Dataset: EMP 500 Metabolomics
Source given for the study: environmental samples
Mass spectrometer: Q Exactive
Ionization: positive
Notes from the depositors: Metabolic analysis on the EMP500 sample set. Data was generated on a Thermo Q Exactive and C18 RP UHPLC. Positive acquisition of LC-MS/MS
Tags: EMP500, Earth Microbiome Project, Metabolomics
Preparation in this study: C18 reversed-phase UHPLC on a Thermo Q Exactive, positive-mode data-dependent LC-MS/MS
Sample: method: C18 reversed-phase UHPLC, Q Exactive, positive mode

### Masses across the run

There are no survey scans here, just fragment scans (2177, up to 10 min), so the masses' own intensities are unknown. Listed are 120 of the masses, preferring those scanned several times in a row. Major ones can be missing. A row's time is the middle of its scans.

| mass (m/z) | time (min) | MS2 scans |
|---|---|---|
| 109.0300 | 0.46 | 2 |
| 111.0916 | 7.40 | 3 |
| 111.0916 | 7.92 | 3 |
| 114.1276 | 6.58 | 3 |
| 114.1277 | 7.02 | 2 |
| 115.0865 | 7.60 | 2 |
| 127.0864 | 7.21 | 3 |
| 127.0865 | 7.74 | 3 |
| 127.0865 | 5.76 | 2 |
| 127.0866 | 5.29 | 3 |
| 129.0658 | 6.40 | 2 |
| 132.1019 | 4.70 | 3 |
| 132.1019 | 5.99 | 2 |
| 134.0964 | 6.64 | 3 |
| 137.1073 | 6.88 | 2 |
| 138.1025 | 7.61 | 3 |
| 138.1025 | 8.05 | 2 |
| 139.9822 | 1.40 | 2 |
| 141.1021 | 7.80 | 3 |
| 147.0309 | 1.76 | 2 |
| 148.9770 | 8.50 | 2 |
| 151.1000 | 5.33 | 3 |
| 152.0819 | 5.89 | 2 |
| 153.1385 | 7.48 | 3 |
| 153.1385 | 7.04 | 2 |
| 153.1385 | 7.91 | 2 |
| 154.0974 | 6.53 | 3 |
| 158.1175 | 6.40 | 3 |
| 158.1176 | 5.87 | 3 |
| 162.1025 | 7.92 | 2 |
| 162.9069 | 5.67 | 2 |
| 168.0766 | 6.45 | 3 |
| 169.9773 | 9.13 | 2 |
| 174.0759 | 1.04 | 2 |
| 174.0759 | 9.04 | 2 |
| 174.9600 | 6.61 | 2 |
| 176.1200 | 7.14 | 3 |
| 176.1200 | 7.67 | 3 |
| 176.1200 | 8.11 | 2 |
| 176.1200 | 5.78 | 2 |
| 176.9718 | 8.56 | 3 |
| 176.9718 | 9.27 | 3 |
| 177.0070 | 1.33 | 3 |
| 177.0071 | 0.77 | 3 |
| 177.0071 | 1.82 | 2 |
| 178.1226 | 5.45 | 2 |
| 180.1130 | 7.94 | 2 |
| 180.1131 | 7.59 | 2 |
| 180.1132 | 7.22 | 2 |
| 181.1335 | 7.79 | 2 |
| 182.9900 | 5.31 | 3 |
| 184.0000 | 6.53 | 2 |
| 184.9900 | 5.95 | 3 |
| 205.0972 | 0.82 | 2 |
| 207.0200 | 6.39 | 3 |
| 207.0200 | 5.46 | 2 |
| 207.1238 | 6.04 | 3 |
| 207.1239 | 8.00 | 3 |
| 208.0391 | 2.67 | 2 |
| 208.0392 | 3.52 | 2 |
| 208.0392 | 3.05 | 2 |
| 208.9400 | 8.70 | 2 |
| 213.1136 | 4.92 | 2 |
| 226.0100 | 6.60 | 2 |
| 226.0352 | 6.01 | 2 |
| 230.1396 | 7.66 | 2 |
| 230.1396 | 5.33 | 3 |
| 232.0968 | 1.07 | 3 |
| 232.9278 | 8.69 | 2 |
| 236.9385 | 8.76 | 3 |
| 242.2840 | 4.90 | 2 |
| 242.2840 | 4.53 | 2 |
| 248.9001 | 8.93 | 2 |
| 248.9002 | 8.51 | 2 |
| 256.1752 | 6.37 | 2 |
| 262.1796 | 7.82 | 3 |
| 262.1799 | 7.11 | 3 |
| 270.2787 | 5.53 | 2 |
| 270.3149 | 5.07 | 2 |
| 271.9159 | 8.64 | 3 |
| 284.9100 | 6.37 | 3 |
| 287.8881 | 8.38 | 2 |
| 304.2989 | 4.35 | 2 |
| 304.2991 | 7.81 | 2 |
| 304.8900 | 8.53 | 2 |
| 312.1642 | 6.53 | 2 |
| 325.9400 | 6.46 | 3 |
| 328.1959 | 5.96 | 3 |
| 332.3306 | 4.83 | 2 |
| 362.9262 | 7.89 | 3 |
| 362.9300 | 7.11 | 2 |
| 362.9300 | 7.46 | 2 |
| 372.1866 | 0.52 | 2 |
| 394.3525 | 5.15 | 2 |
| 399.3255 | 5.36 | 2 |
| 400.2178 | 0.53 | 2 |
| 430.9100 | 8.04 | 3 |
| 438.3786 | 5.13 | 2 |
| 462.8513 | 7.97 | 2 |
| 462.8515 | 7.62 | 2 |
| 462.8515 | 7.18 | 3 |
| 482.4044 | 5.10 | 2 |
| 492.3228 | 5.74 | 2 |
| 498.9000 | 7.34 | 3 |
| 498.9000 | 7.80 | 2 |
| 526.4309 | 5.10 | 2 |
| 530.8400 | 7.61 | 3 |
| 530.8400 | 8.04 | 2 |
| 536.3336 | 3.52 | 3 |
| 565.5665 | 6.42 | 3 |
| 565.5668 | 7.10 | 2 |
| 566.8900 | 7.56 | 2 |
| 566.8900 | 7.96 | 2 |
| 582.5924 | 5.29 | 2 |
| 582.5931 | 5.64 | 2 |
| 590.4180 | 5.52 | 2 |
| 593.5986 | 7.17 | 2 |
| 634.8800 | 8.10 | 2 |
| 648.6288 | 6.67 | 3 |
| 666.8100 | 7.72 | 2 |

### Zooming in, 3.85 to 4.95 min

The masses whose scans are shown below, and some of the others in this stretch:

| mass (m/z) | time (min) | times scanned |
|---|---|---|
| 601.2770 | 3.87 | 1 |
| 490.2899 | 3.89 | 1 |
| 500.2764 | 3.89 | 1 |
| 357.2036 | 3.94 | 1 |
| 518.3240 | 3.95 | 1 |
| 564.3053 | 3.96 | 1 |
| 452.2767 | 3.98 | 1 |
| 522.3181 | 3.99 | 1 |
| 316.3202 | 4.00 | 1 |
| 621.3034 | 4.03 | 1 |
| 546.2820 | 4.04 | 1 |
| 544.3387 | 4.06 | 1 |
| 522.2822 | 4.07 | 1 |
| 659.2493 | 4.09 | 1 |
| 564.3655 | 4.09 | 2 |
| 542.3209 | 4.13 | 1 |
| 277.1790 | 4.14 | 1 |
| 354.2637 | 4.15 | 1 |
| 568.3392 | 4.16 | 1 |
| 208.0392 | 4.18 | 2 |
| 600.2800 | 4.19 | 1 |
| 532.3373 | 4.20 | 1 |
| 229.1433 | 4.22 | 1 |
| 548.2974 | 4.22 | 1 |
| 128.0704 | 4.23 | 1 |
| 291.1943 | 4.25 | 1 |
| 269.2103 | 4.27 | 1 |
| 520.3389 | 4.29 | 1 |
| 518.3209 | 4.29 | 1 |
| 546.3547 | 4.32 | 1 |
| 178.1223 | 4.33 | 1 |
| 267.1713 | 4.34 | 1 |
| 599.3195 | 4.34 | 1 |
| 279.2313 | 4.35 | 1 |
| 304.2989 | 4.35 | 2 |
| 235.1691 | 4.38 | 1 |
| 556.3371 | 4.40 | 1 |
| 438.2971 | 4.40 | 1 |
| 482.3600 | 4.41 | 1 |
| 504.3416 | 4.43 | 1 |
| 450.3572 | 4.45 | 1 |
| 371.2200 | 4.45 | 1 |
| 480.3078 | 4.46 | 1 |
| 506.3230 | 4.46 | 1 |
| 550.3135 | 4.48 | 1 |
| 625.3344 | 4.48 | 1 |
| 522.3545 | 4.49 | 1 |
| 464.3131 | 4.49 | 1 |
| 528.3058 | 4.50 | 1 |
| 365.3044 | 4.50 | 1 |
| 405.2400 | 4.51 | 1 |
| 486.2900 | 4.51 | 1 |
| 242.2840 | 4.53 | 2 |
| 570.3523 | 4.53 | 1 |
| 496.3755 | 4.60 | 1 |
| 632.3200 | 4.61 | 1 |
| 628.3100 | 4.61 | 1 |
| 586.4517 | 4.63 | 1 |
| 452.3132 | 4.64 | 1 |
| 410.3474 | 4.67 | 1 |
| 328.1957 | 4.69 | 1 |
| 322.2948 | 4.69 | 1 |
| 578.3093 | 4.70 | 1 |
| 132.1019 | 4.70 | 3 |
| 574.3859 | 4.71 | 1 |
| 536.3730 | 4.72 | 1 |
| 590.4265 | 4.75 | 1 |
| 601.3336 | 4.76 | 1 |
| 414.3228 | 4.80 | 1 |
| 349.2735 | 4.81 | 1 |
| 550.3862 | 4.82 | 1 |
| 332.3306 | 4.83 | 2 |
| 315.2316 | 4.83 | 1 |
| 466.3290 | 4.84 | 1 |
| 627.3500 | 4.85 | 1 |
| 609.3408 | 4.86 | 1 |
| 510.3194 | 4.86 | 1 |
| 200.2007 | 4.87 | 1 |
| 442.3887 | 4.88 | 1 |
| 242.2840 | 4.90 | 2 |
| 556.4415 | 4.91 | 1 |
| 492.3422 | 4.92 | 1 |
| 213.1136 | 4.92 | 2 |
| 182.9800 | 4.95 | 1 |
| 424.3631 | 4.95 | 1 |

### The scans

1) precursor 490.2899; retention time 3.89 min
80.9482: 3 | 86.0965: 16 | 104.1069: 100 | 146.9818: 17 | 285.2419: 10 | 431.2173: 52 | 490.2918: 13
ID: Peaks explained: 431.2173 C19H37NaO7P+, 146.9818 C2H5NaO4P+, 104.1069 C5H14NO+, 86.0965 C5H12N+. [M+Na]+ of LPC 14:0, C22H46NO7P; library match, given at the level the spectrum supports.

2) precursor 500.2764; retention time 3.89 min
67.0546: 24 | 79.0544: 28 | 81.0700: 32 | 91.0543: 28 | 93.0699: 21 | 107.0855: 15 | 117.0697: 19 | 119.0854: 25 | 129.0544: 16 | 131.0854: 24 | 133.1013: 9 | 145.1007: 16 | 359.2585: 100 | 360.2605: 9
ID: Assigned product ions: 359.2585 C23H35O3+, 91.0543 C7H7+, 81.0700 C6H9+, 79.0544 C6H7+. lysophosphatidylethanolamine; LPE 20:5; C25H42NO7P; [M+H]+.

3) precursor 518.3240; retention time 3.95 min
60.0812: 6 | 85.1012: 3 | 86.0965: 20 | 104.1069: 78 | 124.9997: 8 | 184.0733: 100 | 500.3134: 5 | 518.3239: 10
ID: Peaks explained: 184.0733 C5H15NO4P+, 104.1069 C5H14NO+. [M+H]+ of LPC 18:3, C26H48NO7P (rule-based lipid annotation).

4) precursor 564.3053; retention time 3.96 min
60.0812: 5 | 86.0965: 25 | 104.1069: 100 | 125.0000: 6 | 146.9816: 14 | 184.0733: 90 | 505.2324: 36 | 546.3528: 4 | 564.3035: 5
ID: Fragments: 505.2324 C25H39NaO7P+, 104.1069 C5H14NO+. The ion is C28H48NNaO7P+. Likely class: Glycerophospholipids.

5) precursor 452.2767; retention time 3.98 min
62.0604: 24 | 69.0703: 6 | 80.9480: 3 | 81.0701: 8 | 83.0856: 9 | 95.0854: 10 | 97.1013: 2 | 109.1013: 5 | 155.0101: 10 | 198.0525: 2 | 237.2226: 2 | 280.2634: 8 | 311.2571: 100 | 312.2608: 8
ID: Assigned product ions: 311.2571 C19H35O3+, 155.0101 C3H8O5P+, 95.0854 C7H11+, 62.0604 C2H8NO+. lysophosphatidylethanolamine; LPE 16:1; C21H42NO7P; [M+H]+. The chain is known only by its carbons and double bonds.

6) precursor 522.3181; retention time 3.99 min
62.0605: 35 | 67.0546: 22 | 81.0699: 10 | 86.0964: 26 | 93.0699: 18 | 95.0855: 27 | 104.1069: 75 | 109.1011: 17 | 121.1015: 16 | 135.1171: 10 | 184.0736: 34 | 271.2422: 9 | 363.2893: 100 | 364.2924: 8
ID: Fragments: 363.2893 C23H39O3+, 184.0736 C5H15NO4P+, 104.1069 C5H14NO+, 62.0605 C2H8NO+. A weak lead: PE 20:1, C25H48NO8P, [M+H]+.

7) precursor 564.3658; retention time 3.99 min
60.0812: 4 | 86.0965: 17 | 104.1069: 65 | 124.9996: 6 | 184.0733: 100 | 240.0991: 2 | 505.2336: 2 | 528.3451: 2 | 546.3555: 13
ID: Fragments: 184.0733 C5H15NO4P+, 104.1069 C5H14NO+, 86.0965 C5H12N+. [M+H]+ of PC 20:1, C28H54NO8P.

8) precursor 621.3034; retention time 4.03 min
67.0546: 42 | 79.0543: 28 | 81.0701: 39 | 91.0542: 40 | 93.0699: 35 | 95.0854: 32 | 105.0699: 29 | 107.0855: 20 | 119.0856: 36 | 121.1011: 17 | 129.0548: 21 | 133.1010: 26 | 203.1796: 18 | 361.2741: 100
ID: Fragments: 361.2741 C23H37O3+, 119.0856 C9H11+, 93.0699 C7H9+, 91.0542 C7H7+, 81.0701 C6H9+, 67.0546 C5H7+. A weak lead: LPI 20:4, C29H49O12P, [M+H]+.

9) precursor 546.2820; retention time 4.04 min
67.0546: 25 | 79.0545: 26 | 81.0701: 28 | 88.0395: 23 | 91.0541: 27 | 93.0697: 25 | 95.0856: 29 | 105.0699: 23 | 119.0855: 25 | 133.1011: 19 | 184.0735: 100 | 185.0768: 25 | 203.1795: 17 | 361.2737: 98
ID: Assigned ions: 361.2737 C23H37O3+, 184.0735 C5H15NO4P+, 95.0856 C7H11+, 91.0541 C7H7+, 81.0701 C6H9+, 79.0545 C6H7+. A weak lead: LPS 20:4, C26H44NO9P, [M+H]+.

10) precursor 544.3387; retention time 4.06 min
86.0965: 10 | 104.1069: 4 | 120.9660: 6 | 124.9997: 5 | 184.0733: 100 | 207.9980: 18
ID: Assigned product ions: 184.0733 C5H15NO4P+, 124.9997 C2H6O4P+, 86.0965 C5H12N+. lysophosphatidylcholine; LPC 20:4; C28H50NO7P; [M+H]+.

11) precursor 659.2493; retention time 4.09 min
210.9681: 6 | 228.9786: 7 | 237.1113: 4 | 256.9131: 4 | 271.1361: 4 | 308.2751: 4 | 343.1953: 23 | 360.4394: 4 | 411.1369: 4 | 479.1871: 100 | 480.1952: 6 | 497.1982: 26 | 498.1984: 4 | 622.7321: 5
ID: Losses from the precursor: C6H10O5 to 497.1982, C6H12O6 to 479.1871.

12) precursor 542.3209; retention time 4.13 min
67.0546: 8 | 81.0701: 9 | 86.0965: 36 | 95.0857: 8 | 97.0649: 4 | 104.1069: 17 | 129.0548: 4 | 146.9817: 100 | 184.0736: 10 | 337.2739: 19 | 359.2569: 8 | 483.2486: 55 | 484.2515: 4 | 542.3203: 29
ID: Assigned ions: 483.2486 C23H41NaO7P+, 337.2739 C21H37O3+, 146.9817 C2H5NaO4P+, 86.0965 C5H12N+. The ion is C26H50NNaO7P+. Likely class: Glycerophospholipids.

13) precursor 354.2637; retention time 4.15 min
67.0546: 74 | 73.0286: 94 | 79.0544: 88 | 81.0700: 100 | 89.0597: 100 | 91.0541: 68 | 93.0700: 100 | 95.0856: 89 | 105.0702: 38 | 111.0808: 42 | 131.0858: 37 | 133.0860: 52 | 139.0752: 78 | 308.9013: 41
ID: Assigned product ions: 95.0856 C7H11+, 93.0700 C7H9+, 81.0700 C6H9+, 73.0286 C3H5O2+. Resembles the [M+H]+ spectrum of rosiptor (C=C1CCC2C(CN)C(C3(C)CCC(O)CC3CO)CCC12C, m/z 322.2741); the precursor differs by +O2. Likely C20H35NO4, observed as [M+H]+. Treat the relationship as a lead only.

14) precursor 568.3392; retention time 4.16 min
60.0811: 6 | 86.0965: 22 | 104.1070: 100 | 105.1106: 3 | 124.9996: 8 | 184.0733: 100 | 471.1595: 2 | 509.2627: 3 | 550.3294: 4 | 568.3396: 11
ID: Assigned ions: 184.0733 C5H15NO4P+, 124.9996 C2H6O4P+, 104.1070 C5H14NO+, 86.0965 C5H12N+. LPC 22:6, C30H50NO7P, [M+H]+ (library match).

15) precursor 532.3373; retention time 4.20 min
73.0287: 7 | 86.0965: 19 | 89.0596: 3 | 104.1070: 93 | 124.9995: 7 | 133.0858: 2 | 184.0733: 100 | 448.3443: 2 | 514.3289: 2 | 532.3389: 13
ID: Peaks explained: 184.0733 C5H15NO4P+, 104.1070 C5H14NO+, 86.0965 C5H12N+. Lipid: LPC 19:3 (C27H50NO7P, [M+H]+). The chain is known only by its carbons and double bonds.

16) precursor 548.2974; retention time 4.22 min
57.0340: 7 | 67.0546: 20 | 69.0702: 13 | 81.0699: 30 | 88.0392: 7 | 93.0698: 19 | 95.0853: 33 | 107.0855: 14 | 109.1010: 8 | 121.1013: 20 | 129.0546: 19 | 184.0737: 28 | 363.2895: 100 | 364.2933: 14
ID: Fragments: 363.2895 C23H39O3+, 184.0737 C5H15NO4P+, 95.0853 C7H11+, 81.0699 C6H9+. [M+H]+ of LPS 20:3, C26H46NO9P.

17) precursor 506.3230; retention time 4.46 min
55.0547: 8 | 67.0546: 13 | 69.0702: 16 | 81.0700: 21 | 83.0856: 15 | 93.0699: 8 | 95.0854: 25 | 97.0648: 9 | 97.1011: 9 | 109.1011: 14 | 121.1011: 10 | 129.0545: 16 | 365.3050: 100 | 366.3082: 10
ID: Fragment formulas: 365.3050 C23H41O3+, 129.0545 C6H9O3+, 95.0854 C7H11+, 83.0856 C6H11+, 81.0700 C6H9+, 69.0702 C5H9+. [M+H]+ of LPE 20:2, C25H48NO7P (rule-based lipid annotation).

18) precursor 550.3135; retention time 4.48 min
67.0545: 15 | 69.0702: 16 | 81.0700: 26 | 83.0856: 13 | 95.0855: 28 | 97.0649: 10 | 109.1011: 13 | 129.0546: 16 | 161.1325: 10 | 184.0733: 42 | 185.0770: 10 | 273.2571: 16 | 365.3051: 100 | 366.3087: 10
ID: Peaks explained: 365.3051 C23H41O3+, 273.2571 C20H33+, 184.0733 C5H15NO4P+, 129.0546 C6H9O3+, 95.0855 C7H11+, 81.0700 C6H9+. A weak lead: LPS 20:2, C26H48NO9P, [M+H]+.

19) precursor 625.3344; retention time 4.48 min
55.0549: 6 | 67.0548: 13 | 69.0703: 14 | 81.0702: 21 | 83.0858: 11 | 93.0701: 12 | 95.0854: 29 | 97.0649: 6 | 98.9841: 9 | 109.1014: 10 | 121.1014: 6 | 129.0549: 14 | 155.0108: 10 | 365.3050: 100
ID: Assigned ions: 365.3050 C23H41O3+, 129.0549 C6H9O3+, 95.0854 C7H11+, 81.0702 C6H9+. A weak lead: LPI 20:2, C29H53O12P, [M+H]+.

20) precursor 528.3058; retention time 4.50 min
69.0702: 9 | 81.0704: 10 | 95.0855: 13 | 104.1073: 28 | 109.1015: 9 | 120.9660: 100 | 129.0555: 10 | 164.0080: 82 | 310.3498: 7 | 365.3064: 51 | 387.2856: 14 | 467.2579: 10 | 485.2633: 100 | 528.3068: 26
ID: Comes out with scan 17, and together they fit one molecule, C25H48NO7P, as [M+H]+ there and [M+Na]+ here. The ion is then C25H48NNaO7P+.

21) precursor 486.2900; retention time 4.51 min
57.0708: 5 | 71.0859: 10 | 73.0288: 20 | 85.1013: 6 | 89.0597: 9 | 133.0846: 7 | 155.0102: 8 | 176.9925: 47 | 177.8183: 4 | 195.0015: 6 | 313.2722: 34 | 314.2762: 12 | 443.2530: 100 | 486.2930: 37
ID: Fragments with one fitting formula: 89.0597 C4H9O2+, 85.1013 C6H13+, 73.0288 C3H5O2+, 71.0859 C5H11+.

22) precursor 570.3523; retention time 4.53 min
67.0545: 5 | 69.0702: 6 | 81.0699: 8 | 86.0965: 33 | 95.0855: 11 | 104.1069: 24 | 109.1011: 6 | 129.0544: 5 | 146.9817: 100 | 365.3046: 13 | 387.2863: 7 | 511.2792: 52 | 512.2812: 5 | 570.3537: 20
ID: Fragment formulas: 511.2792 C25H45NaO7P+, 146.9817 C2H5NaO4P+, 86.0965 C5H12N+. C28H54NNaO7P+; most likely C28H54NO7P as [M+Na]+. No structure assigned.

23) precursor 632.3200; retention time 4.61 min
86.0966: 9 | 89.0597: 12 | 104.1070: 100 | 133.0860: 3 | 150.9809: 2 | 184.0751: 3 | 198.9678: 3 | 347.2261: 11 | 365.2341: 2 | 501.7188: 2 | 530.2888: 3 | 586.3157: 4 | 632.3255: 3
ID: Fragments with one fitting formula: 104.1070 C5H14NO+, 89.0597 C4H9O2+, 86.0966 C5H12N+.

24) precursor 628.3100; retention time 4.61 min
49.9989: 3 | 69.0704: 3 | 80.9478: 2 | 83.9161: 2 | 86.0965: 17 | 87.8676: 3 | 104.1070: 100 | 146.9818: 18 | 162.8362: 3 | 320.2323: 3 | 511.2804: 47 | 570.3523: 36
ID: Fragments with one fitting formula: 104.1070 C5H14NO+, 86.0965 C5H12N+.

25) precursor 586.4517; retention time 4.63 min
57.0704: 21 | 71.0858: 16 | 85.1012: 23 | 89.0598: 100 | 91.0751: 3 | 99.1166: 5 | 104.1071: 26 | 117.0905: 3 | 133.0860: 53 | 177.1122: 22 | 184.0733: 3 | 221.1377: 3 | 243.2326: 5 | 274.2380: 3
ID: Fragment formulas: 177.1122 C8H17O4+, 133.0860 C6H13O3+, 89.0598 C4H9O2+, 85.1012 C6H13+. The ion is C29H64NO10+. Likely class: Organooxygen compounds.

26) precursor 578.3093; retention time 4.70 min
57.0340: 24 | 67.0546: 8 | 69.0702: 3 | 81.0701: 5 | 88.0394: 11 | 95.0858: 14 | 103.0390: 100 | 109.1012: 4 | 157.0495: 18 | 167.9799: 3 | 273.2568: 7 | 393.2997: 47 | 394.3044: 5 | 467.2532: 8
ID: Ranked ion formulas (unconfirmed): C27H49NO10P+, score 0.39. Fragments with one fitting formula: 103.0390 C4H7O3+, 95.0858 C7H11+, 88.0394 C3H6NO2+, 67.0546 C5H7+, 57.0340 C3H5O+.

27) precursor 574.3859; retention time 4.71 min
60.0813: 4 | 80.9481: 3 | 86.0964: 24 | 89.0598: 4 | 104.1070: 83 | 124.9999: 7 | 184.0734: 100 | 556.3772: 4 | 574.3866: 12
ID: Fragments: 184.0734 C5H15NO4P+, 104.1070 C5H14NO+. Fragments are those of a lysophosphatidylcholine. Mass fits LPC 22:3, C30H56NO7P, as [M+H]+. The chain is known only by its carbons and double bonds.

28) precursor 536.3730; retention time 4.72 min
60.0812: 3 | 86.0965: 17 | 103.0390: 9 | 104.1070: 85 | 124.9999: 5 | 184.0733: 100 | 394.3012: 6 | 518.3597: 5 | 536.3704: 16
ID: Level 3: LPC 19:1 | C27H54NO7P | [M+H]+.

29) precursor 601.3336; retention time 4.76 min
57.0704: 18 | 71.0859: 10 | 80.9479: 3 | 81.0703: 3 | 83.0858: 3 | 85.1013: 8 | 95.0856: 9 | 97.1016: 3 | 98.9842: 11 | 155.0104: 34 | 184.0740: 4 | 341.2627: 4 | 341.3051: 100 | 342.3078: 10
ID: Assigned product ions: 341.3051 C21H41O3+, 155.0104 C3H8O5P+, 98.9842 H4O4P+, 95.0856 C7H11+, 71.0859 C5H11+, 57.0704 C4H9+. Probably LPI 18:0, C27H53O12P, as [M+H]+.

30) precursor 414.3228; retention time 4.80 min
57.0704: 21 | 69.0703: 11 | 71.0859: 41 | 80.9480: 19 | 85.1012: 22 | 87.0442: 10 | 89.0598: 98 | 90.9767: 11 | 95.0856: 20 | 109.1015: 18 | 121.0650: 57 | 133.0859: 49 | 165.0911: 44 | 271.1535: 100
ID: Fragments: 271.1535 C14H23O5+, 165.0911 C10H13O2+, 121.0650 C8H9O+, 85.1012 C6H13+, 71.0859 C5H11+, 57.0704 C4H9+. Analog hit: MG 18:3 | [M+NH4]+ | delta +44.0262 | +C2H4O. Likely C23H40O5, observed as [M+NH4]+. The scaffold is a hypothesis.

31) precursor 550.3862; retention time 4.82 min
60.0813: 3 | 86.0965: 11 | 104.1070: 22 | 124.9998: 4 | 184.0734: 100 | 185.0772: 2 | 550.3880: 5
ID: Fragment formulas: 184.0734 C5H15NO4P+, 104.1070 C5H14NO+, 86.0965 C5H12N+. [M+H]+ of LPC 20:1, C28H56NO7P (rule-based lipid annotation). The chain is known only by its carbons and double bonds.

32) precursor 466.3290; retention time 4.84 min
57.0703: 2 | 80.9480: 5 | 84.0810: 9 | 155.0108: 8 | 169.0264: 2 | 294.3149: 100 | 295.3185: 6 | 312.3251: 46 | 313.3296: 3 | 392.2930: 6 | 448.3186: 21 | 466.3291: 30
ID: Assigned product ions: 312.3251 C20H42NO+, 294.3149 C20H40N+. C23H49NO6P+; most likely C23H48NO6P as [M+H]+. No structure assigned.

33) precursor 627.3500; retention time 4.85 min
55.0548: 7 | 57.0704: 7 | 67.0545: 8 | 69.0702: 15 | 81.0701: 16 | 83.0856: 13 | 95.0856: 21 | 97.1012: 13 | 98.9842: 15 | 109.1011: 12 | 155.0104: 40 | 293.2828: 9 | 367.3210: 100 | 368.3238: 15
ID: Probably LPI 20:1, C29H55O12P, as [M+H]+.

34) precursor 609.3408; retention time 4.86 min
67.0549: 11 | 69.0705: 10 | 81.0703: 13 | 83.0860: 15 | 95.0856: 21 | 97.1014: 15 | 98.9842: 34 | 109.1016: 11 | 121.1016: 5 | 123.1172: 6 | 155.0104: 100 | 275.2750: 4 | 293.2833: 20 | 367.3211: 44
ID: Elutes with scan 33, and together they fit one molecule, C29H55O12P, as [M+H]+ there and [M+H-H2O]+ here. Fragments: 367.3211 C23H43O3+, 155.0104 C3H8O5P+, 98.9842 H4O4P+, 95.0856 C7H11+. A weak lead: LPI 20:1, C29H55O12P, [M+H-H2O]+.

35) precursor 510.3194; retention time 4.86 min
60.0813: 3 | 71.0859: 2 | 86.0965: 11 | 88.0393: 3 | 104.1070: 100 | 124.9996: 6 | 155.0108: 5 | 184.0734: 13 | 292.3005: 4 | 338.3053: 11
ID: Fragment formulas: 338.3053 C21H40NO2+, 184.0734 C5H15NO4P+, 155.0108 C3H8O5P+, 124.9996 C2H6O4P+, 104.1070 C5H14NO+, 86.0965 C5H12N+. The ion is C24H49NO8P+.

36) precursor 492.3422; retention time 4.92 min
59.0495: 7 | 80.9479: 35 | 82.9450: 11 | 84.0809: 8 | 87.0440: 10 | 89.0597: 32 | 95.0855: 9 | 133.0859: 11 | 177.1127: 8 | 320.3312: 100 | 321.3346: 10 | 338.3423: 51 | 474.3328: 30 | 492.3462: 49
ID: Assigned product ions: 474.3328 C25H49NO5P+, 338.3423 C22H44NO+, 320.3312 C22H42N+, 87.0440 C4H7O2+. The ion is C25H51NO6P+.

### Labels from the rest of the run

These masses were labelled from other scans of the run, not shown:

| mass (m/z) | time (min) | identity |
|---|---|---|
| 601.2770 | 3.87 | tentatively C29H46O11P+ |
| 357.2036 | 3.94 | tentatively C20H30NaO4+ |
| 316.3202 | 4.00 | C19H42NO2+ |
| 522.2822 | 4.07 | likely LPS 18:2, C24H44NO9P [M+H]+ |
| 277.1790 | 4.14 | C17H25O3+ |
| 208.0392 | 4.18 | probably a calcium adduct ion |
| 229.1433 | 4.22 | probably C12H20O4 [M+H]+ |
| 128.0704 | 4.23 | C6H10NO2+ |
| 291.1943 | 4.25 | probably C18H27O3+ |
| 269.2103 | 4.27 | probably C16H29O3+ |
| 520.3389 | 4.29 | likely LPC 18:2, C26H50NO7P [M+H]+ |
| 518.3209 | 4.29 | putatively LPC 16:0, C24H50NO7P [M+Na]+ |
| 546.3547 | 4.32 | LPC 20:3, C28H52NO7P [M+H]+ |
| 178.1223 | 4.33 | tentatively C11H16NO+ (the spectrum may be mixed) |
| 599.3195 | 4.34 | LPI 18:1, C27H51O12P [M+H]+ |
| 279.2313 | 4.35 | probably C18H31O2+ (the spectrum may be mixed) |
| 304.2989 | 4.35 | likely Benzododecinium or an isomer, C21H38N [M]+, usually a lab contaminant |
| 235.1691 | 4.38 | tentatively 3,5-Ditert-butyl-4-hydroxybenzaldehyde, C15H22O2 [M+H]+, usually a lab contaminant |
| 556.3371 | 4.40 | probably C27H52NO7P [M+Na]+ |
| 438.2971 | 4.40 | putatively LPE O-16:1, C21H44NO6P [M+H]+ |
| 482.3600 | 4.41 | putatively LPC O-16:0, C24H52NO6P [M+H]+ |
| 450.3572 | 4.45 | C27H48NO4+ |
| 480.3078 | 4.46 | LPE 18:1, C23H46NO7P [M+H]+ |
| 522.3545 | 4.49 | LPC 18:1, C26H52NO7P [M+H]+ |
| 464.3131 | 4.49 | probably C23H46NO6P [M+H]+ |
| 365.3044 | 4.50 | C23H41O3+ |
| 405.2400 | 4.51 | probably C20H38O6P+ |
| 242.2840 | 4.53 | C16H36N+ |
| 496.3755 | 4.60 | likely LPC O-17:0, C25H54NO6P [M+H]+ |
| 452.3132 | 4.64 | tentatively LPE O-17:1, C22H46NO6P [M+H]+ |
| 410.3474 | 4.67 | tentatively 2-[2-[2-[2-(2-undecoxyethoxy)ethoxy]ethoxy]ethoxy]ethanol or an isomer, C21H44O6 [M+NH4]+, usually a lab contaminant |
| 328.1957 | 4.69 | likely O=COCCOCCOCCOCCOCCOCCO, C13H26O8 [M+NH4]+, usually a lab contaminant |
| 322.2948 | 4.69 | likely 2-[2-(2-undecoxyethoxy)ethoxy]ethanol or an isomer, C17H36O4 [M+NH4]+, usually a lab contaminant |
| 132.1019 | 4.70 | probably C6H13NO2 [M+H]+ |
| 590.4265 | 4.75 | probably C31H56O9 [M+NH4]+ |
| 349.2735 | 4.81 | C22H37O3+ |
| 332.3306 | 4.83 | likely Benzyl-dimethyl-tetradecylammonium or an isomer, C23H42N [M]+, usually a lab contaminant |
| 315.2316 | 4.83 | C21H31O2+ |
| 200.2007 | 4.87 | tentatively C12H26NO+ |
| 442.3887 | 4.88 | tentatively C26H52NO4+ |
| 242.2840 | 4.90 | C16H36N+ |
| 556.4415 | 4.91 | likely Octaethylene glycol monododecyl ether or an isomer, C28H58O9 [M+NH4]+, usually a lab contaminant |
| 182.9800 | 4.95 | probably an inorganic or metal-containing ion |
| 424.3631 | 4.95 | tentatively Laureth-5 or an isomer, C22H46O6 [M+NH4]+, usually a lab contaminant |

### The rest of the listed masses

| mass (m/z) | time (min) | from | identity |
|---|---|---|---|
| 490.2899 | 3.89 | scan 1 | putatively LPC 14:0, C22H46NO7P [M+Na]+ |
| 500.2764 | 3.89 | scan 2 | LPE 20:5, C25H42NO7P [M+H]+ |
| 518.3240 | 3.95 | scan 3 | LPC 18:3, C26H48NO7P [M+H]+ |
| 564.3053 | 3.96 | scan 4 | C28H48NNaO7P+ |
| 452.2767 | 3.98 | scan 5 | LPE 16:1, C21H42NO7P [M+H]+ |
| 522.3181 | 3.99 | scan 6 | tentatively PE 20:1, C25H48NO8P [M+H]+ |
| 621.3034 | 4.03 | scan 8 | tentatively LPI 20:4, C29H49O12P [M+H]+ |
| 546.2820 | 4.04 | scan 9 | tentatively LPS 20:4, C26H44NO9P [M+H]+ |
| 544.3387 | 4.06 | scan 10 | LPC 20:4, C28H50NO7P [M+H]+ |
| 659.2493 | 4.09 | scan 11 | not assigned |
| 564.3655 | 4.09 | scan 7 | PC 20:1, C28H54NO8P [M+H]+ |
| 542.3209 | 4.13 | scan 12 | C26H50NNaO7P+ |
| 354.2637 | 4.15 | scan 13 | probably C20H35NO4 [M+H]+ |
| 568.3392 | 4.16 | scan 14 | putatively LPC 22:6, C30H50NO7P [M+H]+ |
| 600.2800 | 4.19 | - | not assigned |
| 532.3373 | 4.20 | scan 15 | LPC 19:3, C27H50NO7P [M+H]+ |
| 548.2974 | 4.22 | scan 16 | LPS 20:3, C26H46NO9P [M+H]+ |
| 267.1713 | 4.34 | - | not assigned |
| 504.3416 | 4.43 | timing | probably [M+Na]+ of the molecule that gives 482.3600 (putatively LPC O-16:0) |
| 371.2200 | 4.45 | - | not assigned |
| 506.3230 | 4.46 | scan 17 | LPE 20:2, C25H48NO7P [M+H]+ |
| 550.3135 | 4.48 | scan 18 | tentatively LPS 20:2, C26H48NO9P [M+H]+ |
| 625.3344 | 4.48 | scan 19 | tentatively LPI 20:2, C29H53O12P [M+H]+ |
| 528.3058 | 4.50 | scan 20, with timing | probably [M+Na]+ of the molecule that gives 506.3230 (LPE 20:2) |
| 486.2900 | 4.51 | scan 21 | not assigned |
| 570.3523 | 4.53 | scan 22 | probably C28H54NO7P [M+Na]+ |
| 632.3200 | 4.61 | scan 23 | not assigned |
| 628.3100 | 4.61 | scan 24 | not assigned |
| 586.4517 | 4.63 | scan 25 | C29H64NO10+ |
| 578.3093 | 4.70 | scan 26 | not assigned |
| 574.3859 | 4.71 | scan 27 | LPC 22:3, C30H56NO7P [M+H]+ |
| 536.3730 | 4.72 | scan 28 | LPC 19:1, C27H54NO7P [M+H]+ |
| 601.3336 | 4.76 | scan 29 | likely LPI 18:0, C27H53O12P [M+H]+ |
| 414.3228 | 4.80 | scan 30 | probably C23H40O5 [M+NH4]+ |
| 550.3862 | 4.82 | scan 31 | LPC 20:1, C28H56NO7P [M+H]+ |
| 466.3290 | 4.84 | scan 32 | probably C23H48NO6P [M+H]+ |
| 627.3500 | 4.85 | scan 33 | likely LPI 20:1, C29H55O12P [M+H]+ |
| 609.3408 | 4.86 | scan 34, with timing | probably [M+H-H2O]+ of the molecule that gives 627.3500 (likely LPI 20:1) |
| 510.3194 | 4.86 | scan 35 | C24H49NO8P+ |
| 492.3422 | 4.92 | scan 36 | C25H51NO6P+ |
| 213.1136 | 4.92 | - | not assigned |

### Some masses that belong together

- At 4.41 min, 2 masses probably come from one molecule, putatively LPC O-16:0 (C24H52NO6P): 482.3600 [M+H]+ and 504.3416 [M+Na]+.
- At 4.46 min, 2 masses probably come from one molecule, LPE 20:2 (C25H48NO7P): 506.3230 [M+H]+ and 528.3058 [M+Na]+.
- At 4.85 min, 2 masses probably come from one molecule, likely LPI 20:1 (C29H55O12P): 627.3500 [M+H]+ and 609.3408 [M+H-H2O]+.